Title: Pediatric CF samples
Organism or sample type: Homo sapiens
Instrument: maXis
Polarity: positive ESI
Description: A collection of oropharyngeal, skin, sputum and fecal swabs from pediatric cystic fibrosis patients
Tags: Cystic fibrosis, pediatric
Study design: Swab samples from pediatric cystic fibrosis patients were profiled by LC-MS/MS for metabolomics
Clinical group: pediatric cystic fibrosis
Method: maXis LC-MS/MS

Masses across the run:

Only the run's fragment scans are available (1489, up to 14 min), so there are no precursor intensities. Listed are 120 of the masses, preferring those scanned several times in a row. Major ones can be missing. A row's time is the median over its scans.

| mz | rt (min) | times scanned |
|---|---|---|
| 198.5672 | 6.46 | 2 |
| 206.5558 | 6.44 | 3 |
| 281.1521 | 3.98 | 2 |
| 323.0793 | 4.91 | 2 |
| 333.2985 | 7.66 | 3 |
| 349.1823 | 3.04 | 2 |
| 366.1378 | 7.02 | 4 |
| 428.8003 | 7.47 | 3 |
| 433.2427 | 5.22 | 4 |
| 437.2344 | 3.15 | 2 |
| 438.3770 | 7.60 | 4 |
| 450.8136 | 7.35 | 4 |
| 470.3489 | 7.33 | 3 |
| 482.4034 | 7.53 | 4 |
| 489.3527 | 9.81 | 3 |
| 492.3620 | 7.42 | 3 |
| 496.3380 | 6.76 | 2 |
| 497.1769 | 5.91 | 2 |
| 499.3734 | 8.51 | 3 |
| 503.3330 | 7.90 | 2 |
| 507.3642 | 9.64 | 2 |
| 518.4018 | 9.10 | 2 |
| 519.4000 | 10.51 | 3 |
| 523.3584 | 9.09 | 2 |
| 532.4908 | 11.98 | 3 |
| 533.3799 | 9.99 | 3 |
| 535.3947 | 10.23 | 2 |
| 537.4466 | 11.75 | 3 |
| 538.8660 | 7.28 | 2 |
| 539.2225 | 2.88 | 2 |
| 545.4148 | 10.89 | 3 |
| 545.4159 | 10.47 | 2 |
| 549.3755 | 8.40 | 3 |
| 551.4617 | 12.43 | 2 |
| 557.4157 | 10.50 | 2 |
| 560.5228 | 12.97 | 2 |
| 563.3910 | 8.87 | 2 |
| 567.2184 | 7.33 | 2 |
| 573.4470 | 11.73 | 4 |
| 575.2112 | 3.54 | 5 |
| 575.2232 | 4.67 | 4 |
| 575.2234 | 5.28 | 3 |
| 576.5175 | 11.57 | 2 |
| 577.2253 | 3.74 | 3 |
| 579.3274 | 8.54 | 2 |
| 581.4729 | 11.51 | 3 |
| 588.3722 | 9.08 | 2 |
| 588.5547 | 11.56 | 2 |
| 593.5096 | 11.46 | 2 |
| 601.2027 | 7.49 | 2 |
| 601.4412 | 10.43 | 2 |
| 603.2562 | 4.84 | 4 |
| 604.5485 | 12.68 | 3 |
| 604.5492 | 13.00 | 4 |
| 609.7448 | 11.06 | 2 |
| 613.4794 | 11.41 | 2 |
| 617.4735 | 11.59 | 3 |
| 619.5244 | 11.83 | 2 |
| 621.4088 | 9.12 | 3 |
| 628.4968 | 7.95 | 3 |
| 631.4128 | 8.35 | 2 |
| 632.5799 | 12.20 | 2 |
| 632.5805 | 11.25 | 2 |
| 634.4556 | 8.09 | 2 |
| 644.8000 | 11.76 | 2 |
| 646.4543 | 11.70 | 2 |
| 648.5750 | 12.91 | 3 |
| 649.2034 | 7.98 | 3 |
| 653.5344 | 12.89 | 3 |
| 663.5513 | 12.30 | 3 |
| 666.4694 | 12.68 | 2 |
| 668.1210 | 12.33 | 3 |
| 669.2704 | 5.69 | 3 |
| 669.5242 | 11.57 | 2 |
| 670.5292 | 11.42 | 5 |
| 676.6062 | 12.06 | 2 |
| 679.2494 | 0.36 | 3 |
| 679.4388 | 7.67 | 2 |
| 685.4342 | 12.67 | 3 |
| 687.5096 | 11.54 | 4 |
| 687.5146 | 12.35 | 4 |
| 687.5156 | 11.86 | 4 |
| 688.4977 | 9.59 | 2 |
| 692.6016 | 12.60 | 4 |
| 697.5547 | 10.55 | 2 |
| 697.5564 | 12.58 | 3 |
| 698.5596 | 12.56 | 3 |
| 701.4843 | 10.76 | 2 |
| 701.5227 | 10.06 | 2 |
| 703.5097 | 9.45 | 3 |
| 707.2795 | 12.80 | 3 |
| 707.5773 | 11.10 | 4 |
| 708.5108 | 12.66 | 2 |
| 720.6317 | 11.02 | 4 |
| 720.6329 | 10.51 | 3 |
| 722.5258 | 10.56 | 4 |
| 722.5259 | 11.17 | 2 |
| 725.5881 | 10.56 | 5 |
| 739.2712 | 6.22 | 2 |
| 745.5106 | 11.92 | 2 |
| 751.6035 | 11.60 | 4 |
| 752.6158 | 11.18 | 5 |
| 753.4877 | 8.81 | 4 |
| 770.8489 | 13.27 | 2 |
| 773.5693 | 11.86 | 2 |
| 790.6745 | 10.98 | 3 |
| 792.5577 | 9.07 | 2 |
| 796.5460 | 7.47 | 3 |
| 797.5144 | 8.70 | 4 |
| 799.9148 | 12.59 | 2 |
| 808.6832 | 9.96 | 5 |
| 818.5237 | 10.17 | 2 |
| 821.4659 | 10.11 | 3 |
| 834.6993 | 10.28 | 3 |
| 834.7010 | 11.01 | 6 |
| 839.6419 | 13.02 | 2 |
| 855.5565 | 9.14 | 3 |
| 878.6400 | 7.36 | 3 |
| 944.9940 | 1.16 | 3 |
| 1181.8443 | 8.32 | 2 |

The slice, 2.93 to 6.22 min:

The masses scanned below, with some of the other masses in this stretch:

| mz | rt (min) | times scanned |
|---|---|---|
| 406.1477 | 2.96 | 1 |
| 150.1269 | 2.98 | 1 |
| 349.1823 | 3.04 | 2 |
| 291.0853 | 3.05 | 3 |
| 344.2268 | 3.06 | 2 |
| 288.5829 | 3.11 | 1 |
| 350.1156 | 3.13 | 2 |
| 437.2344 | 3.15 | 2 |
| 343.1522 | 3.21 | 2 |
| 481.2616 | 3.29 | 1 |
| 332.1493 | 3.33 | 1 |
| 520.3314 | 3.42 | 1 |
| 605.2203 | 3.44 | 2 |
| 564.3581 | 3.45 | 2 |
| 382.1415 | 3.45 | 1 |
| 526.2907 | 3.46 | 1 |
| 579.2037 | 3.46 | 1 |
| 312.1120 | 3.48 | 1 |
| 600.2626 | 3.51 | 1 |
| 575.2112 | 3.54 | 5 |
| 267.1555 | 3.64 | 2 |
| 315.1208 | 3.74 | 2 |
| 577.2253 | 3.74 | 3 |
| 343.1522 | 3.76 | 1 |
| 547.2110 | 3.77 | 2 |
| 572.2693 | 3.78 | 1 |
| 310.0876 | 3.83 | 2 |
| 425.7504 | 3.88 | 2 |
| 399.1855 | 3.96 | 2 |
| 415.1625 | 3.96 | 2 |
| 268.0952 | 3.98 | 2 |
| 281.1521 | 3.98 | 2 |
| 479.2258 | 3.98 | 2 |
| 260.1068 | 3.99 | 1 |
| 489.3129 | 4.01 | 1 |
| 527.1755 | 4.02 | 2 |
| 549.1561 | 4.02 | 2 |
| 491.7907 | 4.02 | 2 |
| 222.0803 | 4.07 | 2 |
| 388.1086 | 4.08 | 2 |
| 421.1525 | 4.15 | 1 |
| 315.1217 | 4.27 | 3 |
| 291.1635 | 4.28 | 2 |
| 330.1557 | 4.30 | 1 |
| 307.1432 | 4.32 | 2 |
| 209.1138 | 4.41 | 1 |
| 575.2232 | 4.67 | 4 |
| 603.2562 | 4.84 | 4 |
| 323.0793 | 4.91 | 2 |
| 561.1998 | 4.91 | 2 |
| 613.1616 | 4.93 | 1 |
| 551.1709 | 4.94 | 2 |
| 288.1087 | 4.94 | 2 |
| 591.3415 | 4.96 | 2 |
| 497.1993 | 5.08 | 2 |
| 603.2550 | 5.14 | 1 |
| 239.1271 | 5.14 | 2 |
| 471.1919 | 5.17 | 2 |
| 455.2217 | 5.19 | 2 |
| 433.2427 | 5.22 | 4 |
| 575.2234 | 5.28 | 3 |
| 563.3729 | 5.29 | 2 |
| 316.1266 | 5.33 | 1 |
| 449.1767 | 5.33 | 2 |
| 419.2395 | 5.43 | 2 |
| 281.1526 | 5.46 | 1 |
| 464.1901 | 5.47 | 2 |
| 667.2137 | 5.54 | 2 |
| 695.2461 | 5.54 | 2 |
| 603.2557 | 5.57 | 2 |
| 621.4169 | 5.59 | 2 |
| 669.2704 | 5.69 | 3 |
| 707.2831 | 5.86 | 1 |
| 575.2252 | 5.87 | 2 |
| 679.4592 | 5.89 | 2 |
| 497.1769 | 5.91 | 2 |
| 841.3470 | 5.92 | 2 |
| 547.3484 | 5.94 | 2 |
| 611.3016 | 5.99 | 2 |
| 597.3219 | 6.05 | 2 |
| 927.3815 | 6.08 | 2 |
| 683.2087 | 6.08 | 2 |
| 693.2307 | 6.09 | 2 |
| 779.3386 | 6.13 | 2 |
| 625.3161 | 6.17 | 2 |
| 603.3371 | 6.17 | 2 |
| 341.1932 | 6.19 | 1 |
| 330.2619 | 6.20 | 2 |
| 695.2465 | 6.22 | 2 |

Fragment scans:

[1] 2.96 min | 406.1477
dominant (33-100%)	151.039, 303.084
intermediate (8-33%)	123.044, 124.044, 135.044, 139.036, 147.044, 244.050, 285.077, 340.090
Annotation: Tentative composition C20H24NO8+. Estimated probability 0.57.
Fragment ions:
  303.084 C16H15O6+
  285.077 C19H11NO2+•
  151.039 C8H7O3+
  147.044 C9H7O2+
  135.044 C8H7O2+
  123.044 C7H7O2+

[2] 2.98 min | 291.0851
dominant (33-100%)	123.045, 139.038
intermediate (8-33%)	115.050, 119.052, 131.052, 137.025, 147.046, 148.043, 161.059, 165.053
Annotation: The ion is C15H15O6+.

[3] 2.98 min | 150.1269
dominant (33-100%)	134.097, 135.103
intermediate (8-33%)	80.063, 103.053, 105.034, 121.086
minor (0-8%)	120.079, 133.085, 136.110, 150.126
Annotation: The ion is C10H16N+. This scan alone may not settle the call. Some main peaks are unassigned, so the spectrum may be mixed.

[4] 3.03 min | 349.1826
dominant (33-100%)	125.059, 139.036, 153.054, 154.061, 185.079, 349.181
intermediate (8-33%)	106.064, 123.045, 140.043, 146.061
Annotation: [M+Na]+ of C14H30O8; a weak lead is heptaethylene glycol, OCCOCCOCCOCCOCCOCCOCCO or something close to it. Another ion of the same compound would help confirm this. Estimated probability 0.63.
Fragment ions:
  185.079 C7H14NaO4+
  153.054 C8H9O3+
  125.059 C7H9O2+

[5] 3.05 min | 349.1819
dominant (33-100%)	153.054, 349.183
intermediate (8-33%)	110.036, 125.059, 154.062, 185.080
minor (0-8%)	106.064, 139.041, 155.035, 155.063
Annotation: [M+Na]+ of C14H30O8; a weak lead is heptaethylene glycol, OCCOCCOCCOCCOCCOCCOCCO or something close to it. Another ion of the same compound would help confirm this. Estimated probability 0.54.
Fragment ions:
  349.183 C14H30NaO8+ (precursor)
  185.080 C9H13O4+
  154.062 C8H10O3+•
  153.054 C8H9O3+
  125.059 C7H9O2+
  110.036 C6H6O2+•

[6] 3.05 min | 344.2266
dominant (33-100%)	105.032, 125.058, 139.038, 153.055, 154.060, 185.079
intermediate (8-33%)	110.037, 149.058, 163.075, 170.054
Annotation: Appears at about the same time as scan 4, and the two masses fit one molecule, C14H30O8, as [M+Na]+ there and [M+NH4]+ here. So this ion is probably C14H34NO8+.

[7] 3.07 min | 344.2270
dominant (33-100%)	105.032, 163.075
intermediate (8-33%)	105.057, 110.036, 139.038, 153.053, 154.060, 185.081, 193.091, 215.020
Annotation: Elutes with scan 4, and together they fit one molecule, C14H30O8, as [M+Na]+ there and [M+NH4]+ here. That would make the ion C14H34NO8+.
Fragment ions:
  185.081 C9H13O4+
  163.075 C10H11O2+
  153.053 C8H9O3+
  139.038 C7H7O3+
  110.036 C6H6O2+•

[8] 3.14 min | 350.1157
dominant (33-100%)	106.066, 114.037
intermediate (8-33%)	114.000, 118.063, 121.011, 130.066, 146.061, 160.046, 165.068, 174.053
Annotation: Tentative composition C16H20N3O4S+. This scan alone may not settle the call.

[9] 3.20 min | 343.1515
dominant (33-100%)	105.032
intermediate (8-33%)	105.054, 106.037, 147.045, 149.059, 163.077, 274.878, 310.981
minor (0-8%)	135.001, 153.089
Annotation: The ion is C20H23O5+. This scan alone may not settle the call.

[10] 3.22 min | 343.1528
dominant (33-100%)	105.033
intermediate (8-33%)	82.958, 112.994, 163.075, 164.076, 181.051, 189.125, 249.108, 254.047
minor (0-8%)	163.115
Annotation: [M+H]+ of C20H22O5; a weak lead is Di(propylene glycol) dibenzoate, CC(COCC(C)OC(=O)c1ccccc1)OC(=O)c1ccccc1 or something close to it. Estimated probability 0.57.
Fragment ions:
  163.075 C10H11O2+
  105.033 C7H5O+
Ranked candidates for C20H22O5 [M+H]+:
  Di(propylene glycol) dibenzoate, CC(COCC(C)OC(=O)c1ccccc1)OC(=O)c1ccccc1, p=43%
  2-(2-benzoyloxypropoxy)propyl benzoate, CC(COC(=O)c1ccccc1)OCC(C)OC(=O)c1ccccc1, p=6%
  3-(2-benzoyloxypropoxy)propyl benzoate, CC(COCCCOC(=O)c1ccccc1)OC(=O)c1ccccc1, p=3%
  not listed, p=48%

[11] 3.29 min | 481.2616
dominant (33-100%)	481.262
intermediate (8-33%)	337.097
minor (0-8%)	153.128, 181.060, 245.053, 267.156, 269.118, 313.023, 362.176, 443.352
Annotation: Tentative composition C20H42NaO11+. Another ion of the same compound would help confirm this.

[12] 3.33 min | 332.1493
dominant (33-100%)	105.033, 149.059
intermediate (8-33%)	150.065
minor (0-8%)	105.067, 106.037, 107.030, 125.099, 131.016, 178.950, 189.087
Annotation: The ion is C18H22NO5+. This scan alone may not settle the call. Estimated probability 0.91.
Fragment ions:
  149.059 C9H9O2+
  105.033 C7H5O+

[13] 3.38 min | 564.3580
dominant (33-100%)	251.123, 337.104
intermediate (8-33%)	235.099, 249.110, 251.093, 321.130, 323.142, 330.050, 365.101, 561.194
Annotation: Tentative composition C24H54NO13+. This scan alone may not settle the call. Some main peaks are unassigned, so the spectrum may be mixed.

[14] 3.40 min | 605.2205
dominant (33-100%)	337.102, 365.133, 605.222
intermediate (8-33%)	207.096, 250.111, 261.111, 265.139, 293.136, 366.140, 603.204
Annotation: Tentative composition C28H38NaO13+. This scan alone may not settle the call.

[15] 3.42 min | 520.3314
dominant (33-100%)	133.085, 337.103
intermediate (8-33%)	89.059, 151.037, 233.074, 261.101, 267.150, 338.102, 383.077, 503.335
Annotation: The ion is C22H50NO12+. This scan alone may not settle the call. Some main peaks are unassigned, so the spectrum may be mixed.

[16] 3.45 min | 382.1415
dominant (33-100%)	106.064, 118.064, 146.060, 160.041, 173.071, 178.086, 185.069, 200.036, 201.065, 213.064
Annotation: Tentative composition C17H24N3O5S+. This scan alone may not settle the call. Estimated probability 0.74.
Fragment ions:
  213.064 C12H9N2O2+
  201.065 C11H9N2O2+
  178.086 C10H12NO2+
  173.071 C10H9N2O+
  146.060 C9H8NO+
  106.064 C7H8N+

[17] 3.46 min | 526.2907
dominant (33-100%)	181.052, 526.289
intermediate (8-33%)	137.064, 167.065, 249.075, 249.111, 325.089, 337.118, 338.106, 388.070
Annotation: Tentatively Almonertinib, C=CC(=O)Nc1cc(Nc2nccc(-c3cn(C4CC4)c4ccccc34)n2)c(OC)cc1N(C)CCN(C)C (C30H35N7O2, [M+H]+).

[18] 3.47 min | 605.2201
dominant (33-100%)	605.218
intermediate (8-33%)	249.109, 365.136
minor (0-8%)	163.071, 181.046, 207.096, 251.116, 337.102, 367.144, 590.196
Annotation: [M+Na]+ of C28H38O13; a weak lead is Lyoniresinol 9'-glucoside, COc1cc(C2c3c(cc(OC)c(O)c3OC)CC(CO)C2COC2OC(CO)C(O)C(O)C2O)cc(OC)c1O or something close to it. This scan alone may not settle the call. Estimated probability 0.56.
Fragment ions:
  605.218 C28H38NaO13+ (precursor)
  590.196 C27H35NaO13+•
  365.136 C20H22NaO5+
  337.102 C18H18NaO5+
  249.109 C12H18NaO4+
  181.046 C7H10NaO4+

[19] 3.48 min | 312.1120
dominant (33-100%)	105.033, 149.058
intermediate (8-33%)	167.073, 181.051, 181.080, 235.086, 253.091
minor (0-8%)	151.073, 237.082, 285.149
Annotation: No confident formula. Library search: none.

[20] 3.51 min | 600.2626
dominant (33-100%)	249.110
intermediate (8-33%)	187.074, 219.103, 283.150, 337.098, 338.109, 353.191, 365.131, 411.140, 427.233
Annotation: Comes out with scan 18, and the two masses fit one molecule, C28H38O13, as [M+Na]+ there and [M+NH4]+ here. The ion is then C28H42NO13+.

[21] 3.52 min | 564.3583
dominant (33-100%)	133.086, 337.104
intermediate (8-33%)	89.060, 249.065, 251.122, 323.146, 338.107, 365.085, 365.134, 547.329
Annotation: Tentative composition C24H54NO13+.

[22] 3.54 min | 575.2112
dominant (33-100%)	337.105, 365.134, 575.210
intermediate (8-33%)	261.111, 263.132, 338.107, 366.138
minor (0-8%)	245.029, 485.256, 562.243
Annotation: Tentative composition C27H36NaO12+. This scan alone may not settle the call. Estimated probability 0.85.
Fragment ions:
  575.210 C27H36NaO12+ (precursor)
  365.134 C20H22NaO5+
  337.105 C18H18NaO5+
  261.111 C15H17O4+
  245.029 C9H9O8+

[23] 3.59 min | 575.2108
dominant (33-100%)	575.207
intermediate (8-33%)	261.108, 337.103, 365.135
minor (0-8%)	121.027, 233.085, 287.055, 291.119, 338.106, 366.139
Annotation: Tentative composition C27H36NaO12+. This scan alone may not settle the call. Estimated probability 0.76.
Fragment ions:
  575.207 C27H36NaO12+ (precursor)
  365.135 C20H22NaO5+
  337.103 C18H18NaO5+
  291.119 C14H20NaO5+
  287.055 C15H11O6+
  261.108 C13H18NaO4+

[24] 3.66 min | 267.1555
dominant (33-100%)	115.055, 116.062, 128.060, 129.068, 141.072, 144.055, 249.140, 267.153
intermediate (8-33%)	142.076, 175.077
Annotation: Low-mass fragments fit 144.055 C8H6N3+. No confident formula. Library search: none.

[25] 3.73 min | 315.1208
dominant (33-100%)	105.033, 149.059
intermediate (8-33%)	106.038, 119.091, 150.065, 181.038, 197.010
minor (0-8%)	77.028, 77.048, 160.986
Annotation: Likely Diethylene glycol dibenzoate, O=C(OCCOCCOC(=O)c1ccccc1)c1ccccc1 or a close isomer (C18H18O5, [M+H]+). Estimated probability 0.74. Class: Benzene and substituted derivatives.
Fragment ions:
  149.059 C9H9O2+
  105.033 C7H5O+
Ranked candidates for C18H18O5 [M+H]+:
  Diethylene glycol dibenzoate, O=C(OCCOCCOC(=O)c1ccccc1)c1ccccc1, p=43%
  2-[2-(2-benzoyloxyethoxy)ethyl]benzoic acid, O=C(OCCOCCc1ccccc1C(=O)O)c1ccccc1, p=8%
  not listed, p=49%

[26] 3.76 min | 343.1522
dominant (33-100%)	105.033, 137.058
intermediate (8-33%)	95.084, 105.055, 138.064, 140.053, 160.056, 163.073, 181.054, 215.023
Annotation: Tentative composition C20H23O5+. Some main peaks are unassigned, so the spectrum may be mixed.

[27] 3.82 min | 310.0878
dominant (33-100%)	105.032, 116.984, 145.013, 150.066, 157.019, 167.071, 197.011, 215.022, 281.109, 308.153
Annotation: Low-mass fragments fit 145.013 C5H5O5+. No confident formula. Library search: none.

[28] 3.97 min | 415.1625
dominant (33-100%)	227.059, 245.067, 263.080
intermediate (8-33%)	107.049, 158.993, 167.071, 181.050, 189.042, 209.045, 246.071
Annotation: Low-mass fragments fit 107.049 C7H7O+. No confident formula. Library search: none.

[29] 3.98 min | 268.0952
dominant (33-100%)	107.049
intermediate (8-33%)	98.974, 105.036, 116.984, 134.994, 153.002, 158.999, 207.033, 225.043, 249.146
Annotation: Tentative composition C16H14NO3+. This scan alone may not settle the call. Estimated probability 0.77.
Fragment ions:
  107.049 C7H7O+

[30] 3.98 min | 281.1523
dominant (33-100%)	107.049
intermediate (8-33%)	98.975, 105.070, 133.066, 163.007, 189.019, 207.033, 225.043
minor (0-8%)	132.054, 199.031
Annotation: Ion C19H21O2+, likely [M+H]+ of C19H20O2; structure open. Estimated probability 0.79.
Fragment ions:
  107.049 C7H7O+
  105.070 C8H9+
Ranked candidates for C19H22O3 [M+H-H2O]+:
  5-Hydroxy-7-(4-hydroxyphenyl)-1-phenylheptan-3-one, O=C(CCc1ccccc1)CC(O)CCc1ccc(O)cc1, p=10%
  not listed, p=90%

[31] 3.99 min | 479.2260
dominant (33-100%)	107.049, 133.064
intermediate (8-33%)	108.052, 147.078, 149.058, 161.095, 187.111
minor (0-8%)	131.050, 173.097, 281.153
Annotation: [M+H]+ of C25H34O9; a weak lead is OCC1OC(OC(CCc2ccc(O)cc2)CC(O)CCc2ccc(O)cc2)C(O)C(O)C1O or something close to it. Estimated probability 0.58.
Fragment ions:
  281.153 C19H21O2+
  187.111 C13H15O+
  161.095 C11H13O+
  149.058 C9H9O2+
  133.064 C9H9O+
  107.049 C7H7O+

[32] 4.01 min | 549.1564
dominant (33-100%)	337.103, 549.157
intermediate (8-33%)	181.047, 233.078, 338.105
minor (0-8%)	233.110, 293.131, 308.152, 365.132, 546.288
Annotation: [M+Na]+ of C24H30O13; a weak lead is COc1cc(C(=O)OCC2OC(Oc3cc(OC)c(OC)c(OC)c3)C(O)C(O)C2O)cc(OC)c1O or something close to it. Another ion of the same compound would help confirm this. Estimated probability 0.52.
Fragment ions:
  549.157 C24H30NaO13+ (precursor)
  337.103 C18H18NaO5+
  293.131 C23H17+
  233.078 C11H14NaO4+
  181.047 C7H10NaO4+

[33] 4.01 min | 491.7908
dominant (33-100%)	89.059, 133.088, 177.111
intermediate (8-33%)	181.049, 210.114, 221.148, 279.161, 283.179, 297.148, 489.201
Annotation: Low-mass fragments fit 89.059 C4H9O2+. No confident formula. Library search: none.

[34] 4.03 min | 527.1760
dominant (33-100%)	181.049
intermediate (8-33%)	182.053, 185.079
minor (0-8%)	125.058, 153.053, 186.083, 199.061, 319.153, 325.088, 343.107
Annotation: Comes out with scan 32, and the two masses fit one molecule, C24H30O13, as [M+Na]+ there and [M+H]+ here. That would make the ion C24H31O13+.
Fragment ions:
  181.049 C9H9O4+
Ranked candidates for C24H30O13 [M+H]+:
  COc1cc(C(=O)OCC2OC(Oc3cc(OC)c(OC)c(OC)c3)C(O)C(O)C2O)cc(OC)c1O, p=16%
  not listed, p=84%

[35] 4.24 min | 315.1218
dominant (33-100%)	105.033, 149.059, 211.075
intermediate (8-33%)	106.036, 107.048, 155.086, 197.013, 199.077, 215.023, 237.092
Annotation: Likely Diethylene glycol dibenzoate, O=C(OCCOCCOC(=O)c1ccccc1)c1ccccc1 or a close isomer (C18H18O5, [M+H]+). Estimated probability 0.74.
Fragment ions:
  211.075 C14H11O2+
  155.086 C12H11+
  149.059 C9H9O2+
  105.033 C7H5O+
Ranked candidates for C18H18O5 [M+H]+:
  Diethylene glycol dibenzoate, O=C(OCCOCCOC(=O)c1ccccc1)c1ccccc1, p=46%
  2-[2-(2-benzoyloxyethoxy)ethyl]benzoic acid, O=C(OCCOCCc1ccccc1C(=O)O)c1ccccc1, p=6%
  not listed, p=48%

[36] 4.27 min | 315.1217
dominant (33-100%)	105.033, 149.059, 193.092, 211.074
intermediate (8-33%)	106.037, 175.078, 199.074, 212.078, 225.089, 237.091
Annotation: Tentatively Diethylene glycol dibenzoate, O=C(OCCOCCOC(=O)c1ccccc1)c1ccccc1 (C18H18O5, [M+H]+). Estimated probability 0.57.
Fragment ions:
  237.091 C16H13O2+ (loss of C2H6O3)
  211.074 C14H11O2+
  199.074 C13H11O2+
  149.059 C9H9O2+
  105.033 C7H5O+
Ranked candidates for C18H18O5 [M+H]+:
  Diethylene glycol dibenzoate, O=C(OCCOCCOC(=O)c1ccccc1)c1ccccc1, p=57%
  not listed, p=43%

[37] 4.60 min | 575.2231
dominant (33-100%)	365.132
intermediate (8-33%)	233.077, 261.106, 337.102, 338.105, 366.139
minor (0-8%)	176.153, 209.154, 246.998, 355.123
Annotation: Tentative composition C31H36NaO9+. This scan alone may not settle the call. Some main peaks are unassigned, so the spectrum may be mixed.

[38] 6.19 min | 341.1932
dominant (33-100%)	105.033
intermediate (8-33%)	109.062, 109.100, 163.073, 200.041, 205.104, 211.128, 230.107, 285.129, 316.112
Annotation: Low-mass fragments fit 109.100 C8H13+. No confident formula. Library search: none.

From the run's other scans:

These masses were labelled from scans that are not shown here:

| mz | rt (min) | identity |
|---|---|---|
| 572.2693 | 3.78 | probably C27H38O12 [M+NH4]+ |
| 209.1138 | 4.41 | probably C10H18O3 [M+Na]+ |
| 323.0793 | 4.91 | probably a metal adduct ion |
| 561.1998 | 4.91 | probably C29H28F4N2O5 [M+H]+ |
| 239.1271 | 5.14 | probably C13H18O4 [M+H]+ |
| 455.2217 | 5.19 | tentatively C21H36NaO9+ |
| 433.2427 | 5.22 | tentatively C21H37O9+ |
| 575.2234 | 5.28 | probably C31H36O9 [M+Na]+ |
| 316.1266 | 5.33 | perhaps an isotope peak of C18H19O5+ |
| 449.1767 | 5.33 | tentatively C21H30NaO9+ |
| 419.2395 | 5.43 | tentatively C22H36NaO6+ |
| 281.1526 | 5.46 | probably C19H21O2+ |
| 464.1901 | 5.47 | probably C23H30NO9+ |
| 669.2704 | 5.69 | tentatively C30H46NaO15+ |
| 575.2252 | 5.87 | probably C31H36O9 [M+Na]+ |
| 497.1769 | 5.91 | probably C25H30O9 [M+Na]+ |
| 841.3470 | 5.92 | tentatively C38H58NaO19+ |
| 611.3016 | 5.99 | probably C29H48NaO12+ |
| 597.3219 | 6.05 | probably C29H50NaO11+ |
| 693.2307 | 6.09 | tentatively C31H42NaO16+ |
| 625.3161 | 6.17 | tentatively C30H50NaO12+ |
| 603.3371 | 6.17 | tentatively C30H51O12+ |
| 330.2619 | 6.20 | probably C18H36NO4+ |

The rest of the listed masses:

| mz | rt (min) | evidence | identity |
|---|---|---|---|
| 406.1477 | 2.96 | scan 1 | tentatively C20H24NO8+ |
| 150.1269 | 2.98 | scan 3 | probably C10H16N+ (the spectrum may be mixed) |
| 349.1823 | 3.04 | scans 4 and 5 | tentatively heptaethylene glycol or an isomer, C14H30O8 [M+Na]+, usually a lab contaminant |
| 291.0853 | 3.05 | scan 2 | probably C15H15O6+ |
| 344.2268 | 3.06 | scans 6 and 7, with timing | probably [M+NH4]+ of the molecule that gives 349.1823 (tentatively heptaethylene glycol or an isomer), usually a lab contaminant |
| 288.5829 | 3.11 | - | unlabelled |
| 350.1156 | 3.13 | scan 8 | tentatively C16H20N3O4S+ |
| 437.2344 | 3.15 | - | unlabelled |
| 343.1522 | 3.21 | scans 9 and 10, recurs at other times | tentatively Di(propylene glycol) dibenzoate or an isomer, C20H22O5 [M+H]+, usually a lab contaminant (perhaps background, or a peak's tail) |
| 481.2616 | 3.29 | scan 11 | tentatively C20H42NaO11+ |
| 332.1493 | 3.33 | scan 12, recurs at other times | probably C18H22NO5+ (perhaps background, or a peak's tail) |
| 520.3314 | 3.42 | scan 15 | probably C22H50NO12+ (the spectrum may be mixed) |
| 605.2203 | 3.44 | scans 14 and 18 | tentatively Lyoniresinol 9'-glucoside or an isomer, C28H38O13 [M+Na]+ |
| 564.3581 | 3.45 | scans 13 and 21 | tentatively C24H54NO13+ (the spectrum may be mixed) |
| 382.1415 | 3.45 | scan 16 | tentatively C17H24N3O5S+ |
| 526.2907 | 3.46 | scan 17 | tentatively Almonertinib, C30H35N7O2 [M+H]+ |
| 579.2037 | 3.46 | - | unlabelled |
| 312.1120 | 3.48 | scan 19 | unlabelled |
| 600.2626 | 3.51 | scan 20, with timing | probably [M+NH4]+ of the molecule that gives 605.2203 (tentatively Lyoniresinol 9'-glucoside or an isomer) |
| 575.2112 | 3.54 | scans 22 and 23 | tentatively C27H36NaO12+ |
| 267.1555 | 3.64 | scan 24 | unlabelled |
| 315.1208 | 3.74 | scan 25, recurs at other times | likely Diethylene glycol dibenzoate or an isomer, C18H18O5 [M+H]+, usually a lab contaminant (perhaps background, or a peak's tail) |
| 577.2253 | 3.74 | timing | probably [M+Na]+ of the molecule that gives 572.2693 (C27H38O12) |
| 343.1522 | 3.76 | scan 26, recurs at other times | tentatively C20H23O5+ (the spectrum may be mixed) (perhaps background, or a peak's tail) |
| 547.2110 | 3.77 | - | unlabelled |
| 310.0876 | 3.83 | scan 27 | unlabelled |
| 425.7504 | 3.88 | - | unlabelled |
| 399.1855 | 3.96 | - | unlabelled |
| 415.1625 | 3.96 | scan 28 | unlabelled |
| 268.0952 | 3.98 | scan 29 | tentatively C16H14NO3+ |
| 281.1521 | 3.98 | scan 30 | probably C19H20O2 [M+H]+ |
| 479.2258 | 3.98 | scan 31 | tentatively OCC1OC(OC(CCc2ccc(O)cc2)CC(O)CCc2ccc(O)cc2)C(O)C(O)C1O or an isomer, C25H34O9 [M+H]+ |
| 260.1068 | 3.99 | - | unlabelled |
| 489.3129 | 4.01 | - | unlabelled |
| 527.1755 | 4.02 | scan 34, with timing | probably [M+H]+ of the molecule that gives 549.1561 (C24H30O13) |
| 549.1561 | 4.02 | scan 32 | tentatively COc1cc(C(=O)OCC2OC(Oc3cc(OC)c(OC)c(OC)c3)C(O)C(O)C2O)cc(OC)c1O or an isomer, C24H30O13 [M+Na]+ |
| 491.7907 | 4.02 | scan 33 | unlabelled |
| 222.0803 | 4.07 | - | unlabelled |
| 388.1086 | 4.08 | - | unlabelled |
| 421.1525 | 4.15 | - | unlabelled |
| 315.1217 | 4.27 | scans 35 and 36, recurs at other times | likely Diethylene glycol dibenzoate or an isomer, C18H18O5 [M+H]+, usually a lab contaminant (perhaps background, or a peak's tail) |
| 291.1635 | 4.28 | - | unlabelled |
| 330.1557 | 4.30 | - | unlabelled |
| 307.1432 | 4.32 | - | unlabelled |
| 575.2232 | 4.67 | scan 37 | tentatively C31H36NaO9+ (the spectrum may be mixed) |
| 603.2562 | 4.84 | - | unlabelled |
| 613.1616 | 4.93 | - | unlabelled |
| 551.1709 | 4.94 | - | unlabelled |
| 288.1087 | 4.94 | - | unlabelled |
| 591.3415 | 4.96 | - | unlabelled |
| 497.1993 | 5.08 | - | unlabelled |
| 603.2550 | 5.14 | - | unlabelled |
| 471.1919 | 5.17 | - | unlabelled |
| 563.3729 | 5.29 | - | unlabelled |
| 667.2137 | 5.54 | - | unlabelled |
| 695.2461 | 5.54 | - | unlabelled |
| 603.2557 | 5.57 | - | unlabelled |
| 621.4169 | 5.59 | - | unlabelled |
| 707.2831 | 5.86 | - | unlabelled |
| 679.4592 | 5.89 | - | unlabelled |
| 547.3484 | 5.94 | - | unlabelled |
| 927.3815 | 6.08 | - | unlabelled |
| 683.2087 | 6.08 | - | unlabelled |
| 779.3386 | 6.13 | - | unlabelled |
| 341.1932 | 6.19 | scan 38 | unlabelled |
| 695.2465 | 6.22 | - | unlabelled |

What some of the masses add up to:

- At 3.04 min, 2 masses probably come from one molecule, tentatively heptaethylene glycol or an isomer (C14H30O8), usually a lab contaminant: 349.1823 [M+Na]+ and 344.2268 [M+NH4]+.
- At 3.44 min, 2 masses probably come from one molecule, tentatively Lyoniresinol 9'-glucoside or an isomer (C28H38O13): 605.2203 [M+Na]+ and 600.2626 [M+NH4]+.
- At 3.78 min, 2 masses probably come from one molecule, C27H38O12: 572.2693 [M+NH4]+ and 577.2253 [M+Na]+.
- At 4.02 min, 2 masses probably come from one molecule, tentatively COc1cc(C(=O)OCC2OC(Oc3cc(OC)c(OC)c(OC)c3)C(O)C(O)C2O)cc(OC)c1O or an isomer (C24H30O13): 549.1561 [M+Na]+ and 527.1755 [M+H]+.